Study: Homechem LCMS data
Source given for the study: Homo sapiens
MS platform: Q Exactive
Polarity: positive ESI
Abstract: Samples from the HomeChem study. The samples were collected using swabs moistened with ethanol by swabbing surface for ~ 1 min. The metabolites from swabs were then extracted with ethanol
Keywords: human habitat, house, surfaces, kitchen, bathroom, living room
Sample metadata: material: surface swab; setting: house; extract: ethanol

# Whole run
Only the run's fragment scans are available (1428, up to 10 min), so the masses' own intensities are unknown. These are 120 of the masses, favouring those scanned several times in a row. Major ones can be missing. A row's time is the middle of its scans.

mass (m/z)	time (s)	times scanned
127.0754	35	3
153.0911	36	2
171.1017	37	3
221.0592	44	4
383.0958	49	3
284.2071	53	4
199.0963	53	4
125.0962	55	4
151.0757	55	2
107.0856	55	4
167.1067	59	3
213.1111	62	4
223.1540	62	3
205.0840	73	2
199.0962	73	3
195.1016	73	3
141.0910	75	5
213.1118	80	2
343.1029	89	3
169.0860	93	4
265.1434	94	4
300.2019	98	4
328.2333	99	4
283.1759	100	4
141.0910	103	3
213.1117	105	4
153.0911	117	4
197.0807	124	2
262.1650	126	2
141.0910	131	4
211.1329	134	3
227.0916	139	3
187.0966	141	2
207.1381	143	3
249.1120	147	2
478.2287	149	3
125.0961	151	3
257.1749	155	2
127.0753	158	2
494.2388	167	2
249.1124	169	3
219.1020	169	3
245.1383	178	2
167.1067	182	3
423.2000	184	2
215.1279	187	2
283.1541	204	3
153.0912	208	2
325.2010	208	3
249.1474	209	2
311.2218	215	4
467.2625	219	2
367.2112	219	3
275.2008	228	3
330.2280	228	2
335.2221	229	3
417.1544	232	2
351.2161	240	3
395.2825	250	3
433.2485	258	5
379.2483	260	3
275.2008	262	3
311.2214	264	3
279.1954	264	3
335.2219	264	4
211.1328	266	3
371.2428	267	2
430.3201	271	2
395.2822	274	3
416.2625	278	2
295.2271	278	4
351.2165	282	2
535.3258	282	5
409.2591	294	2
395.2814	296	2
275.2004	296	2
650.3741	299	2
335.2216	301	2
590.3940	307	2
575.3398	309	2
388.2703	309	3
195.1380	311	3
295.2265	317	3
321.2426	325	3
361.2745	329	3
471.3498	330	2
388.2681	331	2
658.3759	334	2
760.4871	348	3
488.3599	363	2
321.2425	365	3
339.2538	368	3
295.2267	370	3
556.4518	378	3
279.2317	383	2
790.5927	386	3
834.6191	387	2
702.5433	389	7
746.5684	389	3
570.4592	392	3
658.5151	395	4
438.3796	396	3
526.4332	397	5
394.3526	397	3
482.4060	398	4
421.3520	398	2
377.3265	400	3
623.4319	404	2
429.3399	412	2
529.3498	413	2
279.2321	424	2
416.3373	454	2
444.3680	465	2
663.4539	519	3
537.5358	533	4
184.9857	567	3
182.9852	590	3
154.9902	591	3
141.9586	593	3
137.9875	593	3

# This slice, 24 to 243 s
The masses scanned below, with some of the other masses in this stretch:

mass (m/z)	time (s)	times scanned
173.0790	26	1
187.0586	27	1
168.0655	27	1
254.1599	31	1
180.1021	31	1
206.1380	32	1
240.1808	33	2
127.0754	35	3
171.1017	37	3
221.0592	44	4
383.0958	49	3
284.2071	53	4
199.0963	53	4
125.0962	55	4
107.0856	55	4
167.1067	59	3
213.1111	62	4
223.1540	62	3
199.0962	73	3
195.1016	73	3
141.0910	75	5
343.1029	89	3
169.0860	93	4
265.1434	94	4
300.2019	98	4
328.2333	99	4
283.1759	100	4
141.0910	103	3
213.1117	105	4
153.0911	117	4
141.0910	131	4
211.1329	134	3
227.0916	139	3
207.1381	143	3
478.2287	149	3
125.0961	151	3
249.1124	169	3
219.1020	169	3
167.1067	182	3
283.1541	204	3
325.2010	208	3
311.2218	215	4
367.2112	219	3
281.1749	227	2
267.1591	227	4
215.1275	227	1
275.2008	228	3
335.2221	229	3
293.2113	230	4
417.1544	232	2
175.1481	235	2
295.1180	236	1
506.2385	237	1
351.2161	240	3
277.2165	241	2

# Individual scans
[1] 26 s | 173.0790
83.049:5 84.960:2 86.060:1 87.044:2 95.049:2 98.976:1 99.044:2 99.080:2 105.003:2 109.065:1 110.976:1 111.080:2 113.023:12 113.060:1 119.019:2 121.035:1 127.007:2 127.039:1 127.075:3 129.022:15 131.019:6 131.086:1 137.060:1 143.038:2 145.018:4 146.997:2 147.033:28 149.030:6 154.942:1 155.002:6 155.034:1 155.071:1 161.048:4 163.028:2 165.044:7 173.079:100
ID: Ion formula probably C6H14NaO4+. Another ion of the same compound would help confirm this.

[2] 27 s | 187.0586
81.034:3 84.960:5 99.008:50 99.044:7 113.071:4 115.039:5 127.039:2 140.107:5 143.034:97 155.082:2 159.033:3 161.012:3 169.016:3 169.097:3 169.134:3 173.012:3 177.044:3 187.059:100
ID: Fragments with one fitting formula: 143.034 C6H7O4+, 99.044 C5H7O2+, 99.008 C4H3O3+. No confident formula. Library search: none.

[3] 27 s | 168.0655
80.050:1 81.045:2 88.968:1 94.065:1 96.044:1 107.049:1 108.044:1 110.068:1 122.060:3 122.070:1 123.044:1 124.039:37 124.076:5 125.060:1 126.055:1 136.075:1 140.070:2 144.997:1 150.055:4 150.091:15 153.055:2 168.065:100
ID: C8H10NO3+; most likely C8H9NO3 as [M+H]+. No structure assigned.
Fragment ions: 96.044 C5H6NO+ (C3H4O2 lost) | 122.060 C7H8NO+ (CH2O2 lost) | 124.039 C6H6NO2+ (C2H4O lost) | 124.076 C7H10NO+ (CO2 lost) | 140.070 C7H10NO2+ (CO lost) | 150.055 C8H8NO2+ (H2O lost) | 168.065 precursor
Ranked candidates for C8H9NO3 [M+H]+: 2-hydroxyethyl pyridine-3-carboxylate, O=C(OCCO)c1cccnc1, p=9% | 3-Carboxylato-1-(2-hydroxyethyl)pyridinium, O=C([O-])c1ccc[n+](CCO)c1, p=5% | 2-hydroxyethyl pyridine-4-carboxylate, O=C(OCCO)c1ccncc1 (in silico), p=3% | none of these, p=83%

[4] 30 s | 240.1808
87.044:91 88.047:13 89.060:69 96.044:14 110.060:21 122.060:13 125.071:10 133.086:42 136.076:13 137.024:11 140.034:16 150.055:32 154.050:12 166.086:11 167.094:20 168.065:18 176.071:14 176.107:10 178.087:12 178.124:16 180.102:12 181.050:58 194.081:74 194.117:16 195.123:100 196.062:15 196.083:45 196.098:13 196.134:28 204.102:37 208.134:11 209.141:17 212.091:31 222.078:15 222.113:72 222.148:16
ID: Composition C10H26NO5+; not identified further. This scan alone may not settle the call.

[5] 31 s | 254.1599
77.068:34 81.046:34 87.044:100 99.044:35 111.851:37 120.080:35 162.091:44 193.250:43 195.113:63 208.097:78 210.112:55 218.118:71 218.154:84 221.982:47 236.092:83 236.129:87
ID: Ion formula probably C10H24NO6+. Another ion of the same compound would help confirm this.

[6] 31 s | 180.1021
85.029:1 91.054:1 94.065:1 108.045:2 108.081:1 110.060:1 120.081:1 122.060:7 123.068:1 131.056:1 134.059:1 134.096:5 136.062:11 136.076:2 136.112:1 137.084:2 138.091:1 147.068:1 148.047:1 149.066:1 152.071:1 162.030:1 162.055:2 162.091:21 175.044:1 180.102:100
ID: C10H14NO2+; most likely C10H13NO2 as [M+H]+. No structure assigned.
Fragment ions: 85.029 C4H5O2+ (C6H9N lost) | 108.045 C6H6NO+ (C4H8O lost) | 120.081 C8H10N+ (C2H4O2 lost) | 122.060 C7H8NO+ (C3H6O lost) | 134.096 C9H12N+ (CH2O2 lost) | 136.076 C8H10NO+ (C2H4O lost) | 137.084 C8H11NO+• | 152.071 C8H10NO2+ (C2H4 lost) | 162.091 C10H12NO+ (H2O lost) | 180.102 precursor
Ranked candidates for C10H13NO2 [M+H]+: Maltoxazine, O=C1CCC2=C1N1CCCC1OC2, p=6% | CC(O)=C1CC(=O)C2=C1CCCN2, p=4% | none of these, p=90%

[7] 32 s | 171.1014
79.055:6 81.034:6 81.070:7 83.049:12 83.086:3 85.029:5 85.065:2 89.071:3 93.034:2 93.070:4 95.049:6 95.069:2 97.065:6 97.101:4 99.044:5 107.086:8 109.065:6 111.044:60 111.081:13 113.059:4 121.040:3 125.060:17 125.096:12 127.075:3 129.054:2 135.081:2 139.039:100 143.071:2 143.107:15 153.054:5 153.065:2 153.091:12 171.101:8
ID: C9H15O3+; most likely C9H14O3 as [M+H]+. No structure assigned.
Fragment ions: 79.055 C6H7+ (C3H8O3 lost) | 81.034 C5H5O+ (C4H10O2 lost) | 81.070 C6H9+ (C3H6O3 lost) | 83.049 C5H7O+ (C4H8O2 lost) | 85.029 C4H5O2+ (C5H10O lost) | 95.049 C6H7O+ (C3H8O2 lost) | 97.065 C6H9O+ (C3H6O2 lost) | 97.101 C7H13+ (C2H2O3 lost) | 99.044 C5H7O2+ (C4H8O lost) | 107.086 C8H11+ (CH2O2 + H2O lost) | 109.065 C7H9O+ (C2H6O2 lost) | 111.044 C6H7O2+ (C3H8O lost) | 111.081 C7H11O+ (C2H4O2 lost) | 113.059 C6H9O2+ (C3H6O lost) | 125.060 C7H9O2+ (C2H6O lost) | 143.107 C8H15O2+ (CO lost) | 153.091 C9H13O2+ (H2O lost) | 171.101 precursor

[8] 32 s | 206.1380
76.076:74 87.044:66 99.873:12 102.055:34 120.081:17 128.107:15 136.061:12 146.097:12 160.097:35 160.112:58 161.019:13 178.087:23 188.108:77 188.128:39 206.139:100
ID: C9H20NO4+; most likely C9H19NO4 as [M+H]+. No structure assigned.
Fragment ions: 76.076 C3H10NO+ | 87.044 C4H7O2+ | 102.055 C4H8NO2+ | 120.081 C8H10N+ | 128.107 C7H14NO+ (C2H6O3 lost) | 136.061 C4H10NO4+ (C5H10 lost) | 160.097 C7H14NO3+ (C2H6O lost) | 188.128 C9H18NO3+ (H2O lost) | 206.139 precursor
Ranked candidates for C9H19NO4 [M+H]+: Dexpanthenol, CC(C)(CO)C(O)C(=O)NCCCO, p=21% | none of these, p=79%

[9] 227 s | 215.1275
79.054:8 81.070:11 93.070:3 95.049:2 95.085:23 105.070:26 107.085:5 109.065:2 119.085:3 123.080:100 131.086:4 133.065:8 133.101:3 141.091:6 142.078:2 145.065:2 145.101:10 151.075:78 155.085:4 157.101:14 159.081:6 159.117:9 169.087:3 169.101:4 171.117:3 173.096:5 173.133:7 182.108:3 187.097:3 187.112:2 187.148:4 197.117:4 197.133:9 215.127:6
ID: Composition C11H19O4+; not identified further.
Fragment ions: 79.054 C6H7+ | 81.070 C6H9+ | 95.085 C7H11+ | 105.070 C8H9+ | 107.085 C8H11+ | 131.086 C10H11+ | 133.065 C9H9O+ | 141.091 C8H13O2+ (C3H6O2 lost) | 151.075 C9H11O2+ | 197.117 C11H17O3+ (H2O lost) | 215.127 precursor

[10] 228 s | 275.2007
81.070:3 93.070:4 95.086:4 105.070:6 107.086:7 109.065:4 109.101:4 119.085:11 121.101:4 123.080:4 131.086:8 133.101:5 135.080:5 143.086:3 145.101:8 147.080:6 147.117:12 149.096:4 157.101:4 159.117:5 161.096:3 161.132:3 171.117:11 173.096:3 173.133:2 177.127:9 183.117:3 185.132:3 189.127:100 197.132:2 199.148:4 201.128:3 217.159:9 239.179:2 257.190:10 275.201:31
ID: Composition C18H27O2+; not identified further.
Fragment ions: 95.086 C7H11+ | 105.070 C8H9+ | 107.086 C8H11+ | 119.085 C9H11+ | 131.086 C10H11+ | 133.101 C10H13+ | 145.101 C11H13+ | 147.080 C10H11O+ | 147.117 C11H15+ | 157.101 C12H13+ | 159.117 C12H15+ | 171.117 C13H15+ | 177.127 C12H17O+ (C6H10O lost) | 189.127 C13H17O+ (C5H10O lost) | 199.148 C15H19+ (C3H8O2 lost) | 217.159 C15H21O+ (C3H6O lost) | 257.190 C18H25O+ (H2O lost) | 275.201 precursor

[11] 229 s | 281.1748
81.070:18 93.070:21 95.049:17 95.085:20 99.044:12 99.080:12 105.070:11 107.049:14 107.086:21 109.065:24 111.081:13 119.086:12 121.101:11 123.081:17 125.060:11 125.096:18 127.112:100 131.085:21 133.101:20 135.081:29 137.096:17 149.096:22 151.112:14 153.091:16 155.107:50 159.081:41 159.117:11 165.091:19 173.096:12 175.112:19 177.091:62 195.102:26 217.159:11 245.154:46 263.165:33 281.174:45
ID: Composition C16H25O4+; not identified further.
Fragment ions: 81.070 C6H9+ | 93.070 C7H9+ | 95.049 C6H7O+ | 95.085 C7H11+ | 99.044 C5H7O2+ | 99.080 C6H11O+ | 105.070 C8H9+ | 107.049 C7H7O+ | 107.086 C8H11+ | 109.065 C7H9O+ | 111.081 C7H11O+ | 119.086 C9H11+ | 125.060 C7H9O2+ | 127.112 C8H15O+ | 131.085 C10H11+ | 133.101 C10H13+ | 137.096 C9H13O+ | 149.096 C10H13O+ | 151.112 C10H15O+ | 153.091 C9H13O2+ | 155.107 C9H15O2+ | 159.117 C12H15+ | 165.091 C10H13O2+ | 175.112 C12H15O+ | 177.091 C11H13O2+ | 195.102 C11H15O3+ (C5H10O lost) | 217.159 C15H21O+ (CH2O2 + H2O lost) | 245.154 C16H21O2+ (2 H2O lost) | 263.165 C16H23O3+ (H2O lost) | 281.174 precursor

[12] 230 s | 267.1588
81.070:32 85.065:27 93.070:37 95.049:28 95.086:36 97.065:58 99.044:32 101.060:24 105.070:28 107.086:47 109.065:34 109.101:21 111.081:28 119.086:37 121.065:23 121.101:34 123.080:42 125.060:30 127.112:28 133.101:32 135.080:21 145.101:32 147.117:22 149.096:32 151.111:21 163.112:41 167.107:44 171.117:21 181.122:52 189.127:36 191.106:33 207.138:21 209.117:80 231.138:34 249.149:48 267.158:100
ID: Composition C15H23O4+; not identified further.
Fragment ions: 81.070 C6H9+ | 85.065 C5H9O+ | 93.070 C7H9+ | 95.049 C6H7O+ | 95.086 C7H11+ | 97.065 C6H9O+ | 99.044 C5H7O2+ | 101.060 C5H9O2+ | 105.070 C8H9+ | 107.086 C8H11+ | 109.065 C7H9O+ | 109.101 C8H13+ | 111.081 C7H11O+ | 119.086 C9H11+ | 121.065 C8H9O+ | 125.060 C7H9O2+ | 127.112 C8H15O+ | 133.101 C10H13+ | 145.101 C11H13+ | 147.117 C11H15+ | 149.096 C10H13O+ | 151.111 C10H15O+ | 163.112 C11H15O+ | 167.107 C10H15O2+ | 171.117 C13H15+ | 181.122 C11H17O2+ (C4H6O2 lost) | 189.127 C13H17O+ (C2H6O3 lost) | 191.106 C12H15O2+ (C3H8O2 lost) | 207.138 C13H19O2+ (C2H4O2 lost) | 209.117 C12H17O3+ (C3H6O lost) | 231.138 C15H19O2+ (2 H2O lost) | 249.149 C15H21O3+ (H2O lost) | 267.158 precursor

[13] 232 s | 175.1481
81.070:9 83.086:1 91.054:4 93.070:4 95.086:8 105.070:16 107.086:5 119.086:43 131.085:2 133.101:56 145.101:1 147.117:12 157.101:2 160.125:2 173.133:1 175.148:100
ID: Composition C13H19+; not identified further.
Fragment ions: 81.070 C6H9+ (C7H10 lost) | 91.054 C7H7+ (C6H12 lost) | 93.070 C7H9+ (C6H10 lost) | 95.086 C7H11+ (C6H8 lost) | 105.070 C8H9+ (C5H10 lost) | 107.086 C8H11+ (C5H8 lost) | 119.086 C9H11+ (C4H8 lost) | 133.101 C10H13+ (C3H6 lost) | 147.117 C11H15+ (C2H4 lost) | 175.148 precursor
Ranked candidates for C13H20O [M+H-H2O]+: 2,5,5-trimethyl-1,3,6,7-tetrahydronaphthalen-2-ol, CC1(O)CC=C2C(=CCCC2(C)C)C1, p=12% | CC1=CC2=CC(O)CC(C)(C)C2CC1 (in silico), p=3% | none of these, p=85%

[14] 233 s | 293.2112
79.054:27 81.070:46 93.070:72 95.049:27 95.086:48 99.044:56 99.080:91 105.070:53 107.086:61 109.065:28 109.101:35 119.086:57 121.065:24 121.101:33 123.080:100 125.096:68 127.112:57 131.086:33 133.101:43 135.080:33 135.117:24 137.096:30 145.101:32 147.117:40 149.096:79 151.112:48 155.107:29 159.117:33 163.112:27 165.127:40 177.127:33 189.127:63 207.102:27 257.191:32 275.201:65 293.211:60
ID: Composition C18H29O3+; not identified further.
Fragment ions: 79.054 C6H7+ | 81.070 C6H9+ | 93.070 C7H9+ | 95.049 C6H7O+ | 95.086 C7H11+ | 99.044 C5H7O2+ | 99.080 C6H11O+ | 105.070 C8H9+ | 107.086 C8H11+ | 109.065 C7H9O+ | 109.101 C8H13+ | 119.086 C9H11+ | 121.065 C8H9O+ | 127.112 C8H15O+ | 131.086 C10H11+ | 133.101 C10H13+ | 135.117 C10H15+ | 137.096 C9H13O+ | 145.101 C11H13+ | 147.117 C11H15+ | 149.096 C10H13O+ | 151.112 C10H15O+ | 155.107 C9H15O2+ | 159.117 C12H15+ | 163.112 C11H15O+ | 165.127 C11H17O+ | 177.127 C12H17O+ | 189.127 C13H17O+ | 207.102 C12H15O3+ (C6H14 lost) | 257.191 C18H25O+ (2 H2O lost) | 275.201 C18H27O2+ (H2O lost) | 293.211 precursor

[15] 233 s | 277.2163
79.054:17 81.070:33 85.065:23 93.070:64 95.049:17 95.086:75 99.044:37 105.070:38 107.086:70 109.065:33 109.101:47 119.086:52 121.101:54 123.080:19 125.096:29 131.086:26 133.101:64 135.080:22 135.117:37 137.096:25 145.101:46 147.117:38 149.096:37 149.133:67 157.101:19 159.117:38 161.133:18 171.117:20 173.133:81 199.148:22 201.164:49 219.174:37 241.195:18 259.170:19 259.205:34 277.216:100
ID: Composition C18H29O2+; not identified further.
Fragment ions: 79.054 C6H7+ | 81.070 C6H9+ | 85.065 C5H9O+ | 93.070 C7H9+ | 95.049 C6H7O+ | 95.086 C7H11+ | 99.044 C5H7O2+ | 105.070 C8H9+ | 107.086 C8H11+ | 109.065 C7H9O+ | 109.101 C8H13+ | 119.086 C9H11+ | 131.086 C10H11+ | 133.101 C10H13+ | 135.117 C10H15+ | 137.096 C9H13O+ | 145.101 C11H13+ | 147.117 C11H15+ | 149.096 C10H13O+ | 149.133 C11H17+ | 159.117 C12H15+ | 161.133 C12H17+ | 173.133 C13H17+ | 199.148 C15H19+ | 201.164 C15H21+ (C3H8O2 lost) | 219.174 C15H23O+ (C3H6O lost) | 241.195 C18H25+ (2 H2O lost) | 259.205 C18H27O+ (H2O lost) | 277.216 precursor

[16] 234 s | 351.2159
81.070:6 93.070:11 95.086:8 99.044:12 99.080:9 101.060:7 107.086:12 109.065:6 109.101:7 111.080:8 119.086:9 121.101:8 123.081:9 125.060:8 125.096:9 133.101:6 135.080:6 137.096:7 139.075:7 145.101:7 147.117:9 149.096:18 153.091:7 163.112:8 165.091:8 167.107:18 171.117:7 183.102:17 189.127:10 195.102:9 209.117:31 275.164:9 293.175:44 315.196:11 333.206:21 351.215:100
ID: Composition C20H31O5+; not identified further.
Fragment ions: 81.070 C6H9+ | 93.070 C7H9+ | 95.086 C7H11+ | 99.044 C5H7O2+ | 99.080 C6H11O+ | 101.060 C5H9O2+ | 107.086 C8H11+ | 109.065 C7H9O+ | 109.101 C8H13+ | 111.080 C7H11O+ | 119.086 C9H11+ | 125.060 C7H9O2+ | 133.101 C10H13+ | 137.096 C9H13O+ | 139.075 C8H11O2+ | 145.101 C11H13+ | 147.117 C11H15+ | 149.096 C10H13O+ | 153.091 C9H13O2+ | 163.112 C11H15O+ | 165.091 C10H13O2+ | 167.107 C10H15O2+ | 171.117 C13H15+ | 183.102 C10H15O3+ | 189.127 C13H17O+ | 195.102 C11H15O3+ | 209.117 C12H17O3+ | 275.164 C17H23O3+ (C3H8O2 lost) | 293.175 C17H25O4+ (C3H6O lost) | 315.196 C20H27O3+ (2 H2O lost) | 333.206 C20H29O4+ (H2O lost) | 351.215 precursor

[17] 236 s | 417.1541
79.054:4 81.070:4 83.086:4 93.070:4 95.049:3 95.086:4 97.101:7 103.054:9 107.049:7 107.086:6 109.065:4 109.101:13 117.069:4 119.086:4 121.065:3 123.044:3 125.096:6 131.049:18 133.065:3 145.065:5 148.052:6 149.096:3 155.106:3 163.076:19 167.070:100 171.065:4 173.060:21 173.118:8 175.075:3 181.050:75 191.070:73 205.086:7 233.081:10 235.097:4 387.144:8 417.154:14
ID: Composition C22H25O8+; not identified further. Likely class: Furanoid lignans.
Fragment ions: 79.054 C6H7+ | 97.101 C7H13+ | 103.054 C8H7+ | 107.049 C7H7O+ | 107.086 C8H11+ | 109.065 C7H9O+ | 109.101 C8H13+ | 117.069 C9H9+ | 131.049 C9H7O+ | 145.065 C10H9O+ | 163.076 C10H11O2+ | 167.070 C9H11O3+ | 173.060 C11H9O2+ | 173.118 C9H17O3+ | 181.050 C9H9O4+ | 191.070 C11H11O3+ | 205.086 C12H13O3+ | 233.081 C13H13O4+ | 387.144 C21H23O7+ (CH2O lost) | 417.154 precursor

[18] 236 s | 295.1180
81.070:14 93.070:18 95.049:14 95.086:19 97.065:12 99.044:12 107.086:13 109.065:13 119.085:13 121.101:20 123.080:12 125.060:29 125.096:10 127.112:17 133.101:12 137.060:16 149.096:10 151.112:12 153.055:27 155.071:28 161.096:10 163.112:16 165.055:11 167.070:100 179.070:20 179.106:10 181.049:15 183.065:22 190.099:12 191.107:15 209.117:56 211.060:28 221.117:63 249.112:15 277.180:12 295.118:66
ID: Ion formula probably C15H19O6+.
Fragment ions: 81.070 C6H9+ | 93.070 C7H9+ | 95.049 C6H7O+ | 95.086 C7H11+ | 97.065 C6H9O+ | 99.044 C5H7O2+ | 107.086 C8H11+ | 109.065 C7H9O+ | 119.085 C9H11+ | 125.060 C7H9O2+ | 127.112 C8H15O+ | 133.101 C10H13+ | 137.060 C8H9O2+ | 149.096 C10H13O+ | 151.112 C10H15O+ | 153.055 C8H9O3+ | 155.071 C8H11O3+ | 161.096 C11H13O+ | 163.112 C11H15O+ | 165.055 C9H9O3+ | 167.070 C9H11O3+ | 179.070 C10H11O3+ | 179.106 C11H15O2+ | 181.049 C9H9O4+ | 183.065 C9H11O4+ | 190.099 C12H14O2+• | 191.107 C12H15O2+ | 209.117 C12H17O3+ (C3H2O3 lost) | 211.060 C10H11O5+ (C5H8O lost) | 221.117 C13H17O3+ (C2H2O3 lost) | 249.112 C14H17O4+ (CH2O2 lost) | 295.118 precursor
Ranked candidates for C15H18O6 [M+H]+: Tutin, C=C(C)C1C2OC(=O)C1C1(O)C3OC3C3(CO3)C1(C)C2O, p=12% | Corianin, C=C(C)C1C2OC(=O)C1C1(O)C3OC3C3(O)COC2C31C, p=4% | none of these, p=84%

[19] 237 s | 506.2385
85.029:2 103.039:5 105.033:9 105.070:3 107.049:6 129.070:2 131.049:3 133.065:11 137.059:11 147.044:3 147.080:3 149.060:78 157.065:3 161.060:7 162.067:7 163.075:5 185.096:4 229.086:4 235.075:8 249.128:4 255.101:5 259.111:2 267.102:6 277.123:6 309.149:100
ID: C26H36NO9+; most likely C26H32O9 as [M+NH4]+. No structure assigned.
Fragment ions: 103.039 C4H7O3+ | 105.033 C7H5O+ | 107.049 C7H7O+ | 133.065 C9H9O+ | 137.059 C8H9O2+ | 149.060 C9H9O2+ | 161.060 C10H9O2+ | 163.075 C10H11O2+ | 185.096 C13H13O+ | 229.086 C14H13O3+ | 235.075 C16H11O2+ | 255.101 C16H15O3+ | 267.102 C17H15O3+ | 277.123 C19H17O2+ | 309.149 C20H21O3+

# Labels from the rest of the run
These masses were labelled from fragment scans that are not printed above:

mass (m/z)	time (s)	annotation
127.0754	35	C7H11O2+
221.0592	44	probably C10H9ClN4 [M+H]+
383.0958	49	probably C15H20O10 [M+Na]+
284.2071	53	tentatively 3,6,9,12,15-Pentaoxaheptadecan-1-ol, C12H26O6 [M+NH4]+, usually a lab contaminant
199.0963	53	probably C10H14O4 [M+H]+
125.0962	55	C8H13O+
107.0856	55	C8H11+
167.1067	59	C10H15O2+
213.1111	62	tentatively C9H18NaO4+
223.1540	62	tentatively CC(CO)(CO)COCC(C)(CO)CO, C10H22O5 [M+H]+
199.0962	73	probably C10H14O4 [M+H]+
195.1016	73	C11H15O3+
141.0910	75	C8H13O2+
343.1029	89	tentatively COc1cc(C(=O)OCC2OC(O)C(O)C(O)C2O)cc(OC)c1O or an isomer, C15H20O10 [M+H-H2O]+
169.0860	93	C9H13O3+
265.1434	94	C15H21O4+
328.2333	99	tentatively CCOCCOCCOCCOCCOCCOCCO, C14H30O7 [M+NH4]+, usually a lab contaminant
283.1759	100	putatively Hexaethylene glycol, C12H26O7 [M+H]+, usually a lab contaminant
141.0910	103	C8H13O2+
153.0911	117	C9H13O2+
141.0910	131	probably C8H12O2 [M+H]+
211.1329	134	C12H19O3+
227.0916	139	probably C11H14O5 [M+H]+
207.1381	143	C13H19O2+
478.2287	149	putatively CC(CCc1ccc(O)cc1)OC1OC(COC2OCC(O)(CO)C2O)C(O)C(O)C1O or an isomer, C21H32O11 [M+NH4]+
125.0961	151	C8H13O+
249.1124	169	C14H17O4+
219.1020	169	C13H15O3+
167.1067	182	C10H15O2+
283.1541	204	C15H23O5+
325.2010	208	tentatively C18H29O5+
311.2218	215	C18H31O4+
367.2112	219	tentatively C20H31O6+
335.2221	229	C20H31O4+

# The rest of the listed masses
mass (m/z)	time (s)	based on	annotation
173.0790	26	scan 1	tentatively C6H14NaO4+
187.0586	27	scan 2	unlabelled
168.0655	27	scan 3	probably C8H9NO3 [M+H]+
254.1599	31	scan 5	tentatively C10H24NO6+
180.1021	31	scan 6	probably C10H13NO2 [M+H]+
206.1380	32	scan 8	probably C9H19NO4 [M+H]+
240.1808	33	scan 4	probably C10H26NO5+
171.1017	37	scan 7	probably C9H14O3 [M+H]+
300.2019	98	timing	probably [M+NH4]+ of the molecule that gives 283.1759 (putatively Hexaethylene glycol), usually a lab contaminant
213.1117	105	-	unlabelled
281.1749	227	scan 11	C16H25O4+
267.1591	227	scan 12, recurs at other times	C15H23O4+ (perhaps background, or a peak's tail)
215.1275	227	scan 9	C11H19O4+
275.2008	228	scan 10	C18H27O2+
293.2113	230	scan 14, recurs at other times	C18H29O3+ (perhaps background, or a peak's tail)
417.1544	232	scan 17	C22H25O8+
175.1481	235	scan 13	C13H19+
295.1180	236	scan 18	tentatively C15H19O6+
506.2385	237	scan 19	probably C26H32O9 [M+NH4]+
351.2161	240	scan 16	C20H31O5+
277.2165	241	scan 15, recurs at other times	C18H29O2+ (perhaps background, or a peak's tail)

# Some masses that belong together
- At 100 s, 2 masses probably come from one molecule, putatively Hexaethylene glycol (C12H26O7), usually a lab contaminant: 283.1759 [M+H]+ and 300.2019 [M+NH4]+.